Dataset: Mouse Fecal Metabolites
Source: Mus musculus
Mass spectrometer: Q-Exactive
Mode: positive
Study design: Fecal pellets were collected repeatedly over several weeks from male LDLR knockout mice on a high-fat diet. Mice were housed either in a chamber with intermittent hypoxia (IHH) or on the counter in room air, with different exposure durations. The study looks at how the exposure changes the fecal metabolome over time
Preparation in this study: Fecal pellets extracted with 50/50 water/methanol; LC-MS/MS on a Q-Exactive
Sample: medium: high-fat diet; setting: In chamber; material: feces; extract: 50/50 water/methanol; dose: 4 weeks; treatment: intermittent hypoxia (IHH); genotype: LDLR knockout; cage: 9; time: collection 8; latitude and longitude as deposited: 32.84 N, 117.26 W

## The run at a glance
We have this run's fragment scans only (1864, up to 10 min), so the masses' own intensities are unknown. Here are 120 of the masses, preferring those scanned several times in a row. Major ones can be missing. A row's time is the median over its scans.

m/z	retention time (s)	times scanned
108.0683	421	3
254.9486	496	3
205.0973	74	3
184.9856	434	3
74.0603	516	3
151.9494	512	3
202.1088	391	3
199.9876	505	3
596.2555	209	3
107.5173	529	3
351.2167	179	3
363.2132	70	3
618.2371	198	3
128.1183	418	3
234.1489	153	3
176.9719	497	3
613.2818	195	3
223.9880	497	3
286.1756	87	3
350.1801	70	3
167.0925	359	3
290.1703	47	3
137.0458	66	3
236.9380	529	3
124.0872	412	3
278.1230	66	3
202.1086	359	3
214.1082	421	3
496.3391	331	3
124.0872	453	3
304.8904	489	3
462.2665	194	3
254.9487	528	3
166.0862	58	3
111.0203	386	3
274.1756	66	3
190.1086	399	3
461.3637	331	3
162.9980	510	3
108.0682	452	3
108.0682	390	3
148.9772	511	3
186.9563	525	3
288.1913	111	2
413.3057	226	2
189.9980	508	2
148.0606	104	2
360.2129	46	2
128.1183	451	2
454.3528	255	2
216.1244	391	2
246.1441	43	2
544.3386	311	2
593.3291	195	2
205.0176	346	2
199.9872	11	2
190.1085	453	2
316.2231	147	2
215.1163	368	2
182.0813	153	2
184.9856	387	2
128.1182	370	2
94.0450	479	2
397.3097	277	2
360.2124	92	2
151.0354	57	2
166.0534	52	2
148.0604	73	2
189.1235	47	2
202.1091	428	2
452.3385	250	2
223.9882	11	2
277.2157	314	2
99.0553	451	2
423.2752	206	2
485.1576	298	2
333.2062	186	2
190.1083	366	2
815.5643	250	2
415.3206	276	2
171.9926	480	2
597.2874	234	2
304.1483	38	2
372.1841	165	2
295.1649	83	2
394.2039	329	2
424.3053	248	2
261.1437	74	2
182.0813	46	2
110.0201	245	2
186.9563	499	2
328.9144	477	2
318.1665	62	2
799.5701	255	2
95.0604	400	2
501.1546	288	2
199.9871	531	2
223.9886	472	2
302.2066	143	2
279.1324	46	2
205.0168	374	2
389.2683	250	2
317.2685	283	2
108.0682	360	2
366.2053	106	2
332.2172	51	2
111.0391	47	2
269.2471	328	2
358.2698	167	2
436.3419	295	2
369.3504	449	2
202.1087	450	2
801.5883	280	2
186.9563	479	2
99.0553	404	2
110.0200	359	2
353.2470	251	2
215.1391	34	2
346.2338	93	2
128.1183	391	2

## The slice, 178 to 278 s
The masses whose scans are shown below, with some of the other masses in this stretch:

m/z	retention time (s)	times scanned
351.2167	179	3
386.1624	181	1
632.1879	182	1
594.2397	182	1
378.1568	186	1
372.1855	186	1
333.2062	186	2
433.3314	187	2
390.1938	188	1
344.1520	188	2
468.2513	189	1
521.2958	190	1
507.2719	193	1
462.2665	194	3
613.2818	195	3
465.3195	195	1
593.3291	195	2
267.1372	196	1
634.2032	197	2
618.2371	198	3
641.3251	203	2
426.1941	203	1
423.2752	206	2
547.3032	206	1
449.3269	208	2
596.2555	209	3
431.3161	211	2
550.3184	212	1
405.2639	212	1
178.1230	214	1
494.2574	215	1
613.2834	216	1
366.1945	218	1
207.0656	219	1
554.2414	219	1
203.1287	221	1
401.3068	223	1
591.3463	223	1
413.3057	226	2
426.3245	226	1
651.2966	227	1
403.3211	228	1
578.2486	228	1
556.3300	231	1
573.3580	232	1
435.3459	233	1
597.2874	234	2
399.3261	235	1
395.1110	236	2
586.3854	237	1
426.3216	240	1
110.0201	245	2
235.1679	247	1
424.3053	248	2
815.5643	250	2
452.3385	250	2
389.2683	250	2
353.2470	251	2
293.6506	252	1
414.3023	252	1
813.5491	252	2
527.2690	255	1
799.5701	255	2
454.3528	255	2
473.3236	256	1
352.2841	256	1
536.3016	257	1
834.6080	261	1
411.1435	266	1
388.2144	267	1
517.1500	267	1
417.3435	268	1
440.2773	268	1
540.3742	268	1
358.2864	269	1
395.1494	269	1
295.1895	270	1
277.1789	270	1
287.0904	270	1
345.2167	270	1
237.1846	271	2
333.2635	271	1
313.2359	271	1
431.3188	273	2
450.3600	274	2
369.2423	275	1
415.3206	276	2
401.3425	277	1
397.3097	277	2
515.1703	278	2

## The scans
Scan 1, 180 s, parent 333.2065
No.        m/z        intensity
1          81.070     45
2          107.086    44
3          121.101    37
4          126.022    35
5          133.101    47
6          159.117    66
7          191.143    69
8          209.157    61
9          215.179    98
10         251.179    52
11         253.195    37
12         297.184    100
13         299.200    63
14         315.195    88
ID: Level 4: C20H29O4+.
Fragment ions: 315.195 C20H27O3+ (H2O lost); 297.184 C20H25O2+ (2 H2O lost); 253.195 C19H25+ (CH4O4 lost); 251.179 C19H23+; 215.179 C16H23+; 191.143 C13H19O+; 159.117 C12H15+; 133.101 C10H13+; 121.101 C9H13+; 107.086 C8H11+; 81.070 C6H9+

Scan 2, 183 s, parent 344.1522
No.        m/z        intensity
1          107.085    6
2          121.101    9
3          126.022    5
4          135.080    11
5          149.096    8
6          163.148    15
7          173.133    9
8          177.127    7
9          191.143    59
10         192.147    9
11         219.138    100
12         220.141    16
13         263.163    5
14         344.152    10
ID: The ion is C16H26NO5S+.
Fragment ions: 344.152 C16H26NO5S+ precursor; 263.163 C16H23O3+ (H3NO2S lost); 219.138 C14H19O2+; 191.143 C13H19O+; 177.127 C12H17O+; 173.133 C13H17+; 163.148 C12H19+; 149.096 C10H13O+; 135.080 C9H11O+; 126.022 C2H8NO3S+; 121.101 C9H13+; 107.085 C8H11+

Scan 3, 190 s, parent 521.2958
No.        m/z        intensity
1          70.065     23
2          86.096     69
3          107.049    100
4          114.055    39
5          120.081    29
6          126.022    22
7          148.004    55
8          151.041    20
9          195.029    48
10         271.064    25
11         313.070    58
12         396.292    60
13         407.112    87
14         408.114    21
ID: Small ions: 120.081 C8H10N+, 114.055 C5H8NO2+, 86.096 C5H12N+, 70.065 C4H8N+. Commonly read as 120.081 (phenylalanine immonium), 86.096 (leucine or isoleucine immonium), 70.065 (proline immonium), though other structures fit.

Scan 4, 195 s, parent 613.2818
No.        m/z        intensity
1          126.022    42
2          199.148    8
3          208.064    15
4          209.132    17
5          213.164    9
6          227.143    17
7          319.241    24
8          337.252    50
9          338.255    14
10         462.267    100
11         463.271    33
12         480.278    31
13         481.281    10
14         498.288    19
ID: Tentatively 3-Sulfocholyltaurine, CC(CCC(=O)NCCS(=O)(=O)O)C1CCC2C3C(O)CC4CC(OS(=O)(=O)O)CCC4(C)C3CC(O)C12C or a related isomer (C26H45NO10S2, [M+NH4]+). Likely class: Steroids and steroid derivatives.
Fragment ions: 498.288 C23H48NO6S2+; 462.267 C22H40NO9+; 227.143 C16H19O+; 213.164 C16H21+; 208.064 C7H14NO4S+; 199.148 C15H19+; 126.022 C2H8NO3S+
Possible structures for C26H45NO10S2 [M+NH4]+ (probability): 3-Sulfocholyltaurine, CC(CCC(=O)NCCS(=O)(=O)O)C1CCC2C3C(O)CC4CC(OS(=O)(=O)O)CCC4(C)C3CC(O)C12C: 28%; CC(CCC(=O)NCCS(=O)(=O)O)C1CCC2C3C(OS(=O)(=O)O)CC4CC(O)CCC4(C)C3CC(O)C12C: 14%; CC(CCC(=O)NCCS(=O)(=O)O)C1CCC2C3C(O)CC4CC(O)CCC4(C)C3CC(OS(=O)(=O)O)C12C (in silico): 3%; none of these: 55%

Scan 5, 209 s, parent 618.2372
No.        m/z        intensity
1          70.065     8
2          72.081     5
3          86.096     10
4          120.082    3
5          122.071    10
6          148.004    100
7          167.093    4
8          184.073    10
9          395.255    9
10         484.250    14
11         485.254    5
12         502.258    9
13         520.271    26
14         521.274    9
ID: This mass peaks at the same time as that of scan 4, and together they fit one molecule, C26H45NO10S2, as [M+NH4]+ there and [M+Na]+ here. The ion is then C26H45NNaO10S2+.
Fragment ions: 520.271 C26H43NNaO6S+ (H2O4S lost); 86.096 C5H12N+; 72.081 C4H10N+; 70.065 C4H8N+
Possible structures for C26H45NO10S2 [M+Na]+ (probability): CC(CCC(=O)NCCS(=O)(=O)O)C1CCC2C3C(OS(=O)(=O)O)CC4CC(O)CCC4(C)C3CC(O)C12C: 10%; 3-Sulfocholyltaurine, CC(CCC(=O)NCCS(=O)(=O)O)C1CCC2C3C(O)CC4CC(OS(=O)(=O)O)CCC4(C)C3CC(O)C12C: 9%; CC(CCC(=O)NCCS(=O)(=O)O)C1CCC2C3C(OS(=O)(=O)O)C(O)C4CC(O)CCC4(C)C3CCC12C: 6%; none of these: 75%

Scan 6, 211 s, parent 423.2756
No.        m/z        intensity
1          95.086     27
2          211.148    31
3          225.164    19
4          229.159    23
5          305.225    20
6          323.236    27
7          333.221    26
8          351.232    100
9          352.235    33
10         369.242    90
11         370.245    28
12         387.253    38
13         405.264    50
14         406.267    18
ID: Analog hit: 3-alpha-7-beta-12-keto | CC(CCC(=O)O)C1CCC2C3C(O)CC4CC(O)CCC4(C)C3CC(=O)C12C | [M+H]+ | delta +15.9949 | +O. Ion C24H39O6+, neutral C24H38O6. The formula is firmer than the structure.
Fragment ions: 405.264 C24H37O5+ (H2O lost); 387.253 C24H35O4+ (2 H2O lost); 369.242 C24H33O3+ (3 H2O lost); 351.232 C24H31O2+; 333.221 C24H29O+; 323.236 C23H31O+; 229.159 C16H21O+; 225.164 C17H21+; 211.148 C16H19+; 95.086 C7H11+

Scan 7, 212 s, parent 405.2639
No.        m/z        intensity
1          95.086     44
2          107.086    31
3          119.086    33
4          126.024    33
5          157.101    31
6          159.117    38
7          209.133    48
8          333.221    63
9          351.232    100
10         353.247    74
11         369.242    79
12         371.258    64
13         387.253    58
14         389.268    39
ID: Formula only (level 4): ion C24H37O5+; adduct uncertain.
Fragment ions: 387.253 C24H35O4+ (H2O lost); 369.242 C24H33O3+ (2 H2O lost); 351.232 C24H31O2+ (3 H2O lost); 333.221 C24H29O+; 209.133 C16H17+; 159.117 C12H15+; 157.101 C12H13+; 119.086 C9H11+; 107.086 C8H11+; 95.086 C7H11+

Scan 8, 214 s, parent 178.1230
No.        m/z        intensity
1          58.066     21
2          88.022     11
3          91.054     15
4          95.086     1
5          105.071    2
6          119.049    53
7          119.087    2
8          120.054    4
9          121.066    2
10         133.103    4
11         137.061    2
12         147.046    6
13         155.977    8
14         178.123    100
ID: The ion is C11H16NO+.
Fragment ions: 178.123 C11H16NO+ precursor; 121.066 C8H9O+ (C3H7N lost); 119.049 C8H7O+ (C3H9N lost); 91.054 C7H7+ (C4H9NO lost); 58.066 C3H8N+
Possible structures for C11H16NO [M]+ (probability): (3-formylphenyl)methyl-trimethylazanium, C[N+](C)(C)Cc1cccc(C=O)c1: 28%; (2-formylphenyl)methyl-trimethylazanium, C[N+](C)(C)Cc1ccccc1C=O: 27%; trimethyl(phenacyl)azanium, C[N+](C)(C)CC(=O)c1ccccc1: 16%; (4-formylphenyl)methyl-trimethylazanium, C[N+](C)(C)Cc1ccc(C=O)cc1: 4%; none of these: 25%

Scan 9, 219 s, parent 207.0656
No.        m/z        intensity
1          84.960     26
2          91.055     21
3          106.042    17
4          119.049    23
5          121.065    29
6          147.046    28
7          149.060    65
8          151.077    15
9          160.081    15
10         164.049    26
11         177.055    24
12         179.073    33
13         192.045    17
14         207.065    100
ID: Best ion formula, uncertain: C11H11O4+. This scan alone may not settle the call.

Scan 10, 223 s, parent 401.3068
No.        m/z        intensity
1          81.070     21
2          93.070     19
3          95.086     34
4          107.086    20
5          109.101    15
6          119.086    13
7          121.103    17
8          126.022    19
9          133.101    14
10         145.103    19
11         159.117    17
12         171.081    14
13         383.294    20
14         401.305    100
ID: Small ions: 159.117 C12H15+, 133.101 C10H13+, 119.086 C9H11+, 109.101 C8H13+, 107.086 C8H11+, 95.086 C7H11+, 93.070 C7H9+, 81.070 C6H9+.

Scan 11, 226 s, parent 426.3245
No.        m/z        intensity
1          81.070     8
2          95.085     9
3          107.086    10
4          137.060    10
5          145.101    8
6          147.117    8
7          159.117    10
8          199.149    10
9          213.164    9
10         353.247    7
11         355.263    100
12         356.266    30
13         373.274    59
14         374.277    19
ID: Level 3: C24H40O5 | [M+NH4]+ | cholic acid or isomer | CC12CCC(O)CC1CC(O)C1C2CC(O)C2(C)C(C(C)CCC(=O)O)CCC12.
Fragment ions: 373.274 C24H37O3+ (2 H2O + NH3 lost); 355.263 C24H35O2+; 213.164 C16H21+; 199.149 C15H19+; 159.117 C12H15+; 147.117 C11H15+; 145.101 C11H13+; 107.086 C8H11+; 95.085 C7H11+; 81.070 C6H9+

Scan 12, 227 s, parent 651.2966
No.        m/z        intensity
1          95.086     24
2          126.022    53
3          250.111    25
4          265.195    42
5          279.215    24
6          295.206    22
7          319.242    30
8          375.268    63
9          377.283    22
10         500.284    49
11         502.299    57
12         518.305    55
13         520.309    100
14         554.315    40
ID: Small ions: 95.086 C7H11+.

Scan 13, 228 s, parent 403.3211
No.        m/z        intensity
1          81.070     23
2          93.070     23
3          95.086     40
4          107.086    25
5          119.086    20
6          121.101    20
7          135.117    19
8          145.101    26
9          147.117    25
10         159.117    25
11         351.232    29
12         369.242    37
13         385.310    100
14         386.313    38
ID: Tentatively CC(CCC(O)CCO)C1CCC2C3C(O)CC4CC(O)CCC4(C)C3CC(O)C12C or a related isomer (C26H46O5, [M+H-2H2O]+).
Fragment ions: 385.310 C26H41O2+ (H2O lost); 159.117 C12H15+; 147.117 C11H15+; 145.101 C11H13+; 135.117 C10H15+; 121.101 C9H13+; 119.086 C9H11+; 107.086 C8H11+; 95.086 C7H11+; 93.070 C7H9+; 81.070 C6H9+

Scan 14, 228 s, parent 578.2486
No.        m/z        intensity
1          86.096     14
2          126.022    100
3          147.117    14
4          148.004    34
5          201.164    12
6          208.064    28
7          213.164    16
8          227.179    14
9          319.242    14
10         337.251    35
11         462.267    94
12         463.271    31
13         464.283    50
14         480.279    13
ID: C26H44NO9S2+; most likely C26H45NO10S2 as [M+H-H2O]+. No structure assigned. This scan alone may not settle the call.
Fragment ions: 480.279 C26H42NO5S+ (H2O4S lost); 464.283 C22H42NO9+; 462.267 C22H40NO9+; 337.251 C24H33O+; 319.242 C24H31+; 227.179 C17H23+; 213.164 C16H21+; 208.064 C7H14NO4S+; 201.164 C15H21+; 147.117 C11H15+; 126.022 C2H8NO3S+; 86.096 C5H12N+
Possible structures (probability): 3-Sulfocholyltaurine, CC(CCC(=O)NCCS(=O)(=O)O)C1CCC2C3C(O)CC4CC(OS(=O)(=O)O)CCC4(C)C3CC(O)C12C as [M+H-H2O]+: 15%; CC(CCC(=O)NCCS(=O)(=O)O)C1CCC2C3C(OS(=O)(=O)O)CC4CC(O)CCC4(C)C3CC(O)C12C as [M+H-H2O]+: 5%; CC(CCC(=O)NCCS(=O)(=O)O)C1CCC2C3C(O)C=C4CC(OS(=O)(=O)O)CCC4(C)C3CCC12C as [M+H]+: 5%; none of these: 75%

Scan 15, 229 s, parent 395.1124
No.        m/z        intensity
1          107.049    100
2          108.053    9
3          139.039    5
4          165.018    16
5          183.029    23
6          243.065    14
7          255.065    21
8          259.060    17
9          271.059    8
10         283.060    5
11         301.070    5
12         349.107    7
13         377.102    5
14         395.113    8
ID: C22H19O7+; most likely C22H18O7 as [M+H]+. No structure assigned.
Fragment ions: 395.113 C22H19O7+ precursor; 377.102 C22H17O6+ (H2O lost); 349.107 C21H17O5+ (CH2O2 lost); 301.070 C16H13O6+ (C6H6O lost); 283.060 C16H11O5+; 271.059 C15H11O5+; 259.060 C14H11O5+; 255.065 C15H11O4+; 243.065 C14H11O4+; 183.029 C8H7O5+; 165.018 C8H5O4+; 139.039 C7H7O3+; 107.049 C7H7O+
Possible structures for C22H18O7 [M+H]+ (probability): O=C1c2c(O)cc(O)c(Cc3cccc(O)c3)c2OC(c2ccc(O)cc2)C1O: 13%; none of these: 87%

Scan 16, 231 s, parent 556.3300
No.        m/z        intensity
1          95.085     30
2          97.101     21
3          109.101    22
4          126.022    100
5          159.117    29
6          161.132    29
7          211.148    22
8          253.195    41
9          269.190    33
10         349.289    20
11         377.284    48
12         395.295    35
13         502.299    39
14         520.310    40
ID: C29H50NO7S+; most likely C29H49NO7S as [M+H]+. No structure assigned.
Fragment ions: 520.310 C29H46NO5S+ (2 H2O lost); 502.299 C29H44NO4S+ (3 H2O lost); 395.295 C27H39O2+; 377.284 C27H37O+; 349.289 C26H37+; 269.190 C19H25O+; 253.195 C19H25+; 211.148 C16H19+; 161.132 C12H17+; 159.117 C12H15+; 126.022 C2H8NO3S+; 109.101 C8H13+; 97.101 C7H13+; 95.085 C7H11+

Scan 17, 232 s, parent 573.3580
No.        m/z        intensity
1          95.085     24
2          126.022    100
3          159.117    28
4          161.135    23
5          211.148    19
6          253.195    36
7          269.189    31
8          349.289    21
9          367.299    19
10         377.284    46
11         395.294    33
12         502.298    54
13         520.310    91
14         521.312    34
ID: Elutes with scan 16, and the two masses fit one molecule, C29H49NO7S, as [M+H]+ there and [M+NH4]+ here. That would make the ion C29H53N2O7S+.
Fragment ions: 520.310 C29H46NO5S+ (2 H2O + NH3 lost); 502.298 C29H44NO4S+; 367.299 C26H39O+; 269.189 C19H25O+; 253.195 C19H25+; 211.148 C16H19+; 161.135 C9H21S+; 159.117 C12H15+; 126.022 C2H8NO3S+; 95.085 C7H11+

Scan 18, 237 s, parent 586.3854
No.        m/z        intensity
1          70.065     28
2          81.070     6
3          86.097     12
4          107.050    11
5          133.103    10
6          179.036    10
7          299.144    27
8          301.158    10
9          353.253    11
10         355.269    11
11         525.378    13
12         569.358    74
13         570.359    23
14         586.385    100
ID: Precursor loses NH3 to 569.358. Small ions: 86.097 C5H12N+, 81.070 C6H9+, 70.065 C4H8N+. Commonly read as 86.097 (leucine or isoleucine immonium), 70.065 (proline immonium), though other structures fit.

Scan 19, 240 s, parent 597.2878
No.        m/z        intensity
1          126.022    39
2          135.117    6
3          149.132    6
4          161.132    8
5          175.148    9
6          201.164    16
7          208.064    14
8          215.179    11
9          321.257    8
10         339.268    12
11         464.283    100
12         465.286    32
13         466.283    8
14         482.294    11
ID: [M+NH4]+ of C26H45NO9S2: Taurochenodeoxycholic acid 3-sulfate, CC(CCC(=O)NCCS(=O)(=O)O)C1CCC2C3C(O)CC4CC(OS(=O)(=O)O)CCC4(C)C3CCC12C, or an isomer much like it. Likely class: Steroids and steroid derivatives.
Fragment ions: 482.294 C23H48NO5S2+; 339.268 C24H35O+; 215.179 C16H23+; 208.064 C7H14NO4S+; 201.164 C15H21+; 175.148 C13H19+; 161.132 C12H17+; 149.132 C11H17+; 135.117 C10H15+; 126.022 C2H8NO3S+
Possible structures for C26H45NO9S2 [M+NH4]+ (probability): Taurochenodeoxycholic acid 3-sulfate, CC(CCC(=O)NCCS(=O)(=O)O)C1CCC2C3C(O)CC4CC(OS(=O)(=O)O)CCC4(C)C3CCC12C: 38%; Taurochenodeoxycholic acid 7-sulfate, CC(CCC(=O)NCCS(=O)(=O)O)C1CCC2C3C(OS(=O)(=O)O)CC4CC(O)CCC4(C)C3CCC12C: 12%; taurodeoxycholic acid 3-sulfate, CC(CCC(=O)NCCS(=O)(=O)O)C1CCC2C3CCC4CC(OS(=O)(=O)O)CCC4(C)C3CC(O)C12C: 9%; none of these: 41%

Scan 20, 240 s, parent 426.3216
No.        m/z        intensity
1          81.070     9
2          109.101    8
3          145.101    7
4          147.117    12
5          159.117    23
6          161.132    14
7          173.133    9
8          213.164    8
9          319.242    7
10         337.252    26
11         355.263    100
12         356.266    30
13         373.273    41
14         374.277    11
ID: Level 3: C24H40O5 | [M+NH4]+ | cholic acid or isomer | CC(CCC(=O)O)C1CCC2C3C(O)CC4CC(O)CCC4(C)C3CC(O)C12C.
Fragment ions: 373.273 C24H37O3+ (2 H2O + NH3 lost); 355.263 C24H35O2+; 337.252 C24H33O+; 213.164 C16H21+; 173.133 C13H17+; 161.132 C12H17+; 159.117 C12H15+; 147.117 C11H15+; 145.101 C11H13+; 109.101 C8H13+; 81.070 C6H9+

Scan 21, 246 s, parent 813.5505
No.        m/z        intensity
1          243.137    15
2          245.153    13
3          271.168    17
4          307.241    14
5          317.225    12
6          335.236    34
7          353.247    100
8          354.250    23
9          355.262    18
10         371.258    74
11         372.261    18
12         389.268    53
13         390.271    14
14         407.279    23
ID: The ion is C48H77O10+.
Fragment ions: 407.279 C24H39O5+; 389.268 C24H37O4+; 371.258 C24H35O3+; 355.262 C24H35O2+; 353.247 C24H33O2+; 335.236 C24H31O+; 317.225 C24H29+; 307.241 C23H31+; 271.168 C18H23O2+; 245.153 C16H21O2+; 243.137 C16H19O2+

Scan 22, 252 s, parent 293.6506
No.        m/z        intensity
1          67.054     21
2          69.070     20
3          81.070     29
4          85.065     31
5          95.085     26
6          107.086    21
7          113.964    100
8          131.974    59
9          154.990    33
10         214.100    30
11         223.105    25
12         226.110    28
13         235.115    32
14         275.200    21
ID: Small ions: 81.070 C6H9+, 69.070 C5H9+, 67.054 C5H7+.

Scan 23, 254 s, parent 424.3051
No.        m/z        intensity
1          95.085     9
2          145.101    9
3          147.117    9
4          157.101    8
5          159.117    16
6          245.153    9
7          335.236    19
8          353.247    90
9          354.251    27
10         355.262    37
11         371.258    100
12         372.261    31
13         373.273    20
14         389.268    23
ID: [M+NH4]+ of C24H38O5; probably 3-Dehydrocholic acid, CC(CCC(=O)O)C1CCC2C3C(O)CC4CC(=O)CCC4(C)C3CC(O)C12C or a near isomer.
Fragment ions: 389.268 C24H37O4+ (H2O + NH3 lost); 371.258 C24H35O3+ (2 H2O + NH3 lost); 353.247 C24H33O2+; 335.236 C24H31O+; 159.117 C12H15+; 157.101 C12H13+; 147.117 C11H15+; 145.101 C11H13+; 95.085 C7H11+
Possible structures for C24H38O5 [M+NH4]+ (probability): 3-Dehydrocholic acid, CC(CCC(=O)O)C1CCC2C3C(O)CC4CC(=O)CCC4(C)C3CC(O)C12C: 38%; none of these: 62%

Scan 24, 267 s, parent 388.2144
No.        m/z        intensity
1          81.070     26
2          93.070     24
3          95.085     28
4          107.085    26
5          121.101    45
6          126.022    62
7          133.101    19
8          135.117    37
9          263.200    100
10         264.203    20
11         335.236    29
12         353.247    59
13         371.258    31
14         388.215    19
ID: Best ion formula, uncertain: C19H34NO5S+.
Fragment ions: 388.215 C19H34NO5S+ precursor; 263.200 C17H27O2+; 135.117 C10H15+; 133.101 C10H13+; 126.022 C2H8NO3S+; 121.101 C9H13+; 107.085 C8H11+; 95.085 C7H11+; 93.070 C7H9+; 81.070 C6H9+

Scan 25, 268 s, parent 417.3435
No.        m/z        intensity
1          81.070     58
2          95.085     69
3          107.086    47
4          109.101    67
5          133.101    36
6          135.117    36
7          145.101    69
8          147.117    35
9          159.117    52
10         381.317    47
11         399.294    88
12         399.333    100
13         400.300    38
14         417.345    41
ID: Precursor loses H2O to 399.333. Small ions: 159.117 C12H15+, 147.117 C11H15+, 145.101 C11H13+, 135.117 C10H15+, 133.101 C10H13+, 109.101 C8H13+, 107.086 C8H11+, 95.085 C7H11+, 81.070 C6H9+.

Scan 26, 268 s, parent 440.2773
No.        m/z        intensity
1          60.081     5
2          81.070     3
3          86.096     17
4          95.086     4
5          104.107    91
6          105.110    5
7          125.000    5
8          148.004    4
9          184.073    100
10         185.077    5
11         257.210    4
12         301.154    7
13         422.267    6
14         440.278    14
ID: lysophosphatidylcholine; LPC 12:0; C20H42NO7P; [M+H]+. Branching and the place of the chain on the backbone are not determined.
Fragment ions: 440.278 C20H43NO7P+ precursor; 422.267 C20H41NO6P+ (H2O lost); 184.073 C5H15NO4P+; 125.000 C2H6O4P+; 104.107 C5H14NO+; 86.096 C5H12N+; 60.081 C3H10N+

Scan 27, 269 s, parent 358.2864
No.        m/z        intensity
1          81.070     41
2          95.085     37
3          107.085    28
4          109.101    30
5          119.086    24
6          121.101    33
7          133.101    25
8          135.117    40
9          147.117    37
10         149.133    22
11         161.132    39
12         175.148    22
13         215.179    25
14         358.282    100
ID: Small ions: 161.132 C12H17+, 149.133 C11H17+, 147.117 C11H15+, 135.117 C10H15+, 133.101 C10H13+, 121.101 C9H13+, 119.086 C9H11+, 109.101 C8H13+, 107.085 C8H11+, 95.085 C7H11+, 81.070 C6H9+.

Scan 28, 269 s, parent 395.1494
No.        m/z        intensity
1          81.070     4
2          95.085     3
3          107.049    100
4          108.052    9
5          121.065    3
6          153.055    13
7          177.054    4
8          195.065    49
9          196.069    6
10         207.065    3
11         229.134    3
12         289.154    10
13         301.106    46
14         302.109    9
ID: C23H23O6+; most likely C23H22O6 as [M+H]+. No structure assigned.
Fragment ions: 301.106 C17H17O5+ (C6H6O lost); 195.065 C10H11O4+; 177.054 C10H9O3+; 153.055 C8H9O3+; 107.049 C7H7O+
Possible structures for C23H22O6 [M+H]+ (probability): COc1cc(O)c(Cc2ccccc2O)c(O)c1C(=O)CCc1ccc(O)cc1: 47%; none of these: 53%

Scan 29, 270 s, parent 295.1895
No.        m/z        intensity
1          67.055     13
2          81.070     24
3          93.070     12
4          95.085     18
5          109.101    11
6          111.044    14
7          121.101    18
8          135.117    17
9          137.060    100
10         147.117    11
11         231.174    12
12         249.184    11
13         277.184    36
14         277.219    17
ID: The ion is C17H27O4+.
Fragment ions: 249.184 C16H25O2+ (CH2O2 lost); 231.174 C16H23O+ (CH2O2 + H2O lost); 147.117 C11H15+; 137.060 C8H9O2+; 135.117 C10H15+; 121.101 C9H13+; 111.044 C6H7O2+; 109.101 C8H13+; 95.085 C7H11+; 93.070 C7H9+; 81.070 C6H9+; 67.055 C5H7+

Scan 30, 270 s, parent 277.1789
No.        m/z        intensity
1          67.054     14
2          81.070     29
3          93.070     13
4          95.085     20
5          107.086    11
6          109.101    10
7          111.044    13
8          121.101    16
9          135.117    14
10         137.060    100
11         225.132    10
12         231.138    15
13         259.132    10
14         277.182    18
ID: The ion is C17H25O3+.
Fragment ions: 277.182 C17H25O3+ precursor; 231.138 C15H19O2+ (C2H6O lost); 137.060 C8H9O2+; 135.117 C10H15+; 121.101 C9H13+; 111.044 C6H7O2+; 109.101 C8H13+; 107.086 C8H11+; 95.085 C7H11+; 93.070 C7H9+; 81.070 C6H9+; 67.054 C5H7+

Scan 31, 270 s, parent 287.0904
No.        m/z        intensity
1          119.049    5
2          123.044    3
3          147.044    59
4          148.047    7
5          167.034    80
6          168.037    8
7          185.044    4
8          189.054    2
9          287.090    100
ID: C16H14O5, seen as [M+H]+. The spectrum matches Sakuranetin, COc1cc(O)c2c(c1)OC(c1ccc(O)cc1)CC2=O (MSI level 2).
Fragment ions: 287.090 C16H15O5+ precursor; 167.034 C8H7O4+; 147.044 C9H7O2+; 123.044 C7H7O2+; 119.049 C8H7O+

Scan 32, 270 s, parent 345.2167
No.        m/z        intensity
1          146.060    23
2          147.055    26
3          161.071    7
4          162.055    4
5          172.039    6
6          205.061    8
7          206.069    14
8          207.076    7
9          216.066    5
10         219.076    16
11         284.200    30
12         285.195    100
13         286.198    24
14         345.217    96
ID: C20H29N2O3+; most likely C20H28N2O3 as [M+H]+. No structure assigned.
Fragment ions: 345.217 C20H29N2O3+ precursor; 285.195 C18H25N2O+ (C2H4O2 lost); 284.200 C19H26NO+ (CH3NO2 lost); 219.076 C11H11N2O3+; 216.066 C12H10NO3+; 207.076 C10H11N2O3+; 206.069 C10H10N2O3+•; 205.061 C10H9N2O3+; 172.039 C10H6NO2+; 161.071 C9H9N2O+; 147.055 C8H7N2O+; 146.060 C9H8NO+

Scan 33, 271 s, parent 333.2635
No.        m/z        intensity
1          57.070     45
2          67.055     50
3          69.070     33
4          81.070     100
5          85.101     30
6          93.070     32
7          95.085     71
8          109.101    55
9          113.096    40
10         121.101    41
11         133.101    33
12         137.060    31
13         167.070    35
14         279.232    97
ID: C18H37O5+; most likely C18H36O5 as [M+H]+. No structure assigned. Likely class: Fatty Acyls.
Fragment ions: 279.232 C18H31O2+ (3 H2O lost); 137.060 C8H9O2+; 133.101 C10H13+; 121.101 C9H13+; 113.096 C7H13O+; 109.101 C8H13+; 95.085 C7H11+; 93.070 C7H9+; 85.101 C6H13+; 81.070 C6H9+; 69.070 C5H9+; 67.055 C5H7+; 57.070 C4H9+
Possible structures for C18H36O5 [M+H]+ (probability): CCCCCC(O)C(O)CC(O)CCCCCCCCC(=O)O (in silico): 5%; 9,10,13-trihydroxystearic acid, CCCCCC(O)CCC(O)C(O)CCCCCCCC(=O)O: 4%; 9,12,13-trihydroxyoctadecanoic acid, CCCCCC(O)C(O)CCC(O)CCCCCCCC(=O)O (in silico): 3%; none of these: 88%

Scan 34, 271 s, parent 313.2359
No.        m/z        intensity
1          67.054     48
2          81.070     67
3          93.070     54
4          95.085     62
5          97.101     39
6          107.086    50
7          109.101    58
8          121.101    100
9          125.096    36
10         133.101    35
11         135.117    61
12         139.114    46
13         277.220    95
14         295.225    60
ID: The ion is C18H33O4+.
Fragment ions: 295.225 C18H31O3+ (H2O lost); 135.117 C10H15+; 133.101 C10H13+; 125.096 C8H13O+; 121.101 C9H13+; 109.101 C8H13+; 107.086 C8H11+; 97.101 C7H13+; 95.085 C7H11+; 93.070 C7H9+; 81.070 C6H9+; 67.054 C5H7+

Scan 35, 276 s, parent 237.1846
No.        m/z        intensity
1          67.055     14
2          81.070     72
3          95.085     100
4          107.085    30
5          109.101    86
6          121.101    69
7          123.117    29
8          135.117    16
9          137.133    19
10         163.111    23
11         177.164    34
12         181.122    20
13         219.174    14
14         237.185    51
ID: The ion is C15H25O2+.
Fragment ions: 237.185 C15H25O2+ precursor; 219.174 C15H23O+ (H2O lost); 181.122 C11H17O2+ (C4H8 lost); 177.164 C13H21+ (C2H4O2 lost); 163.111 C11H15O+ (C4H10O lost); 137.133 C10H17+; 135.117 C10H15+; 123.117 C9H15+; 121.101 C9H13+; 109.101 C8H13+; 107.085 C8H11+; 95.085 C7H11+; 81.070 C6H9+; 67.055 C5H7+

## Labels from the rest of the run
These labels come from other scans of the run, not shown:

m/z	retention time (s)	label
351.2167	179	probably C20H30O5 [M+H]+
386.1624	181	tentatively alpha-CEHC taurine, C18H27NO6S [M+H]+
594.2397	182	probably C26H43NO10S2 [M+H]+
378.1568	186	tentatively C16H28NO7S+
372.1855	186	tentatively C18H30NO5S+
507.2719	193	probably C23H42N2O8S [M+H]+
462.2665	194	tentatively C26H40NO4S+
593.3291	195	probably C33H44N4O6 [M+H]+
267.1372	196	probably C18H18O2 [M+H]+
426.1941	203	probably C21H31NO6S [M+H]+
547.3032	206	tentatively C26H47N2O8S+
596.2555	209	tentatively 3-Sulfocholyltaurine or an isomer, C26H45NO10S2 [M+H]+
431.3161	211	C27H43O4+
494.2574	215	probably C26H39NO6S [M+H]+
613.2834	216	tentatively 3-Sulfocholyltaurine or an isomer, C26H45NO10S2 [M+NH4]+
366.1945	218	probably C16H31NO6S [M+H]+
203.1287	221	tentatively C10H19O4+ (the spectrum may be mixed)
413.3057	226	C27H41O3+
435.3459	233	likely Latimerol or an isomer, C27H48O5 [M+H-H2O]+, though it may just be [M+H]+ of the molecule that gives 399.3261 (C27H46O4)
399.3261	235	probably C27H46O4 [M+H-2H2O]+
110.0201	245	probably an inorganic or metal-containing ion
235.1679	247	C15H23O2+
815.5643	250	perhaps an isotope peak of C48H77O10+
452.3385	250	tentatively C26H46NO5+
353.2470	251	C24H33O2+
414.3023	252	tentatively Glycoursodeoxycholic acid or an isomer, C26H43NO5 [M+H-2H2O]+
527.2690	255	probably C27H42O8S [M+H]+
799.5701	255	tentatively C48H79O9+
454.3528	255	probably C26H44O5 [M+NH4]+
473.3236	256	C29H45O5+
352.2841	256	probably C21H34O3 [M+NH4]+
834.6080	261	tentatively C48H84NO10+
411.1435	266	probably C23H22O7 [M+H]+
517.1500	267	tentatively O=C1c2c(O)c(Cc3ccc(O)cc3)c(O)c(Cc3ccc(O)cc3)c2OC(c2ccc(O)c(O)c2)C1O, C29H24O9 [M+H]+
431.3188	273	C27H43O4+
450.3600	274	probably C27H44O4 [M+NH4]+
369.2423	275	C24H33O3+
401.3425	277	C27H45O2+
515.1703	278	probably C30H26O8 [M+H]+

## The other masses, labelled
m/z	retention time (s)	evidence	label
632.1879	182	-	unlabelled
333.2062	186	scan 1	C20H29O4+
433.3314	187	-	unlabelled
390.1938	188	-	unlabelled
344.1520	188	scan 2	C16H26NO5S+
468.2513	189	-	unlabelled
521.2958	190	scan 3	unlabelled
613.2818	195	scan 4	tentatively 3-Sulfocholyltaurine or an isomer, C26H45NO10S2 [M+NH4]+
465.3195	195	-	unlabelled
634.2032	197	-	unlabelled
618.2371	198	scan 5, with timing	probably [M+Na]+ of the molecule that gives 613.2818 (tentatively 3-Sulfocholyltaurine or an isomer)
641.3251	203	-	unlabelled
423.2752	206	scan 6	probably C24H38O6 [M+H]+
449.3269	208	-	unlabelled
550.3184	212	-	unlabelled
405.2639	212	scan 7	C24H37O5+
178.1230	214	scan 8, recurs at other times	C11H16NO+ (perhaps background, or a peak's tail)
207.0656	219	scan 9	tentatively C11H11O4+
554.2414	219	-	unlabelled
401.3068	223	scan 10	unlabelled
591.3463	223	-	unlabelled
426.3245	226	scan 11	tentatively cholic acid or an isomer, C24H40O5 [M+NH4]+
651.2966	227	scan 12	unlabelled
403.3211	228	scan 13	tentatively CC(CCC(O)CCO)C1CCC2C3C(O)CC4CC(O)CCC4(C)C3CC(O)C12C or an isomer, C26H46O5 [M+H-2H2O]+
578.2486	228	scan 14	probably C26H45NO10S2 [M+H-H2O]+
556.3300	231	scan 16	probably C29H49NO7S [M+H]+
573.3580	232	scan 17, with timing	probably [M+NH4]+ of the molecule that gives 556.3300 (C29H49NO7S)
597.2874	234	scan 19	Taurochenodeoxycholic acid 3-sulfate or an isomer, C26H45NO9S2 [M+NH4]+
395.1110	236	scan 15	probably C22H18O7 [M+H]+
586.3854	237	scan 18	unlabelled
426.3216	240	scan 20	tentatively cholic acid or an isomer, C24H40O5 [M+NH4]+
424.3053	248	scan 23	likely 3-Dehydrocholic acid or an isomer, C24H38O5 [M+NH4]+
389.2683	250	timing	probably [M+H-H2O]+ of the molecule that gives 424.3053 (likely 3-Dehydrocholic acid or an isomer)
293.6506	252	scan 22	unlabelled
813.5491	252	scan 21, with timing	probably [2M+H]+ of the molecule that gives 424.3053 (likely 3-Dehydrocholic acid or an isomer)
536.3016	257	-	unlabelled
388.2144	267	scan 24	tentatively C19H34NO5S+
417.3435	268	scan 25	unlabelled
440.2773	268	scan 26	LPC 12:0, C20H42NO7P [M+H]+
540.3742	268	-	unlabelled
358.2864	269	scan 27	unlabelled
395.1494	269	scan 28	probably C23H22O6 [M+H]+
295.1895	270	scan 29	C17H27O4+
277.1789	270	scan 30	C17H25O3+
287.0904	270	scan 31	putatively Sakuranetin, C16H14O5 [M+H]+
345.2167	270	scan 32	probably C20H28N2O3 [M+H]+
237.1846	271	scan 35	C15H25O2+
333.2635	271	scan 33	probably C18H36O5 [M+H]+
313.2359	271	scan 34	C18H33O4+
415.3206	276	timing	probably [M+H-H2O]+ of the molecule that gives 450.3600 (C27H44O4)
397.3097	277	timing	probably [M+H-2H2O]+ of the molecule that gives 450.3600 (C27H44O4)

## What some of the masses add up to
- At 195 s, 2 masses probably come from one molecule, tentatively 3-Sulfocholyltaurine or an isomer (C26H45NO10S2): 613.2818 [M+NH4]+ and 618.2371 [M+Na]+.
- At 231 s, 2 masses probably come from one molecule, C29H49NO7S: 556.3300 [M+H]+ and 573.3580 [M+NH4]+.
- At 248 s, 3 masses probably come from one molecule, likely 3-Dehydrocholic acid or an isomer (C24H38O5): 424.3053 [M+NH4]+, 389.2683 [M+H-H2O]+ and 813.5491 [2M+H]+.
- At 274 s, 3 masses probably come from one molecule, C27H44O4: 450.3600 [M+NH4]+, 415.3206 [M+H-H2O]+ and 397.3097 [M+H-2H2O]+.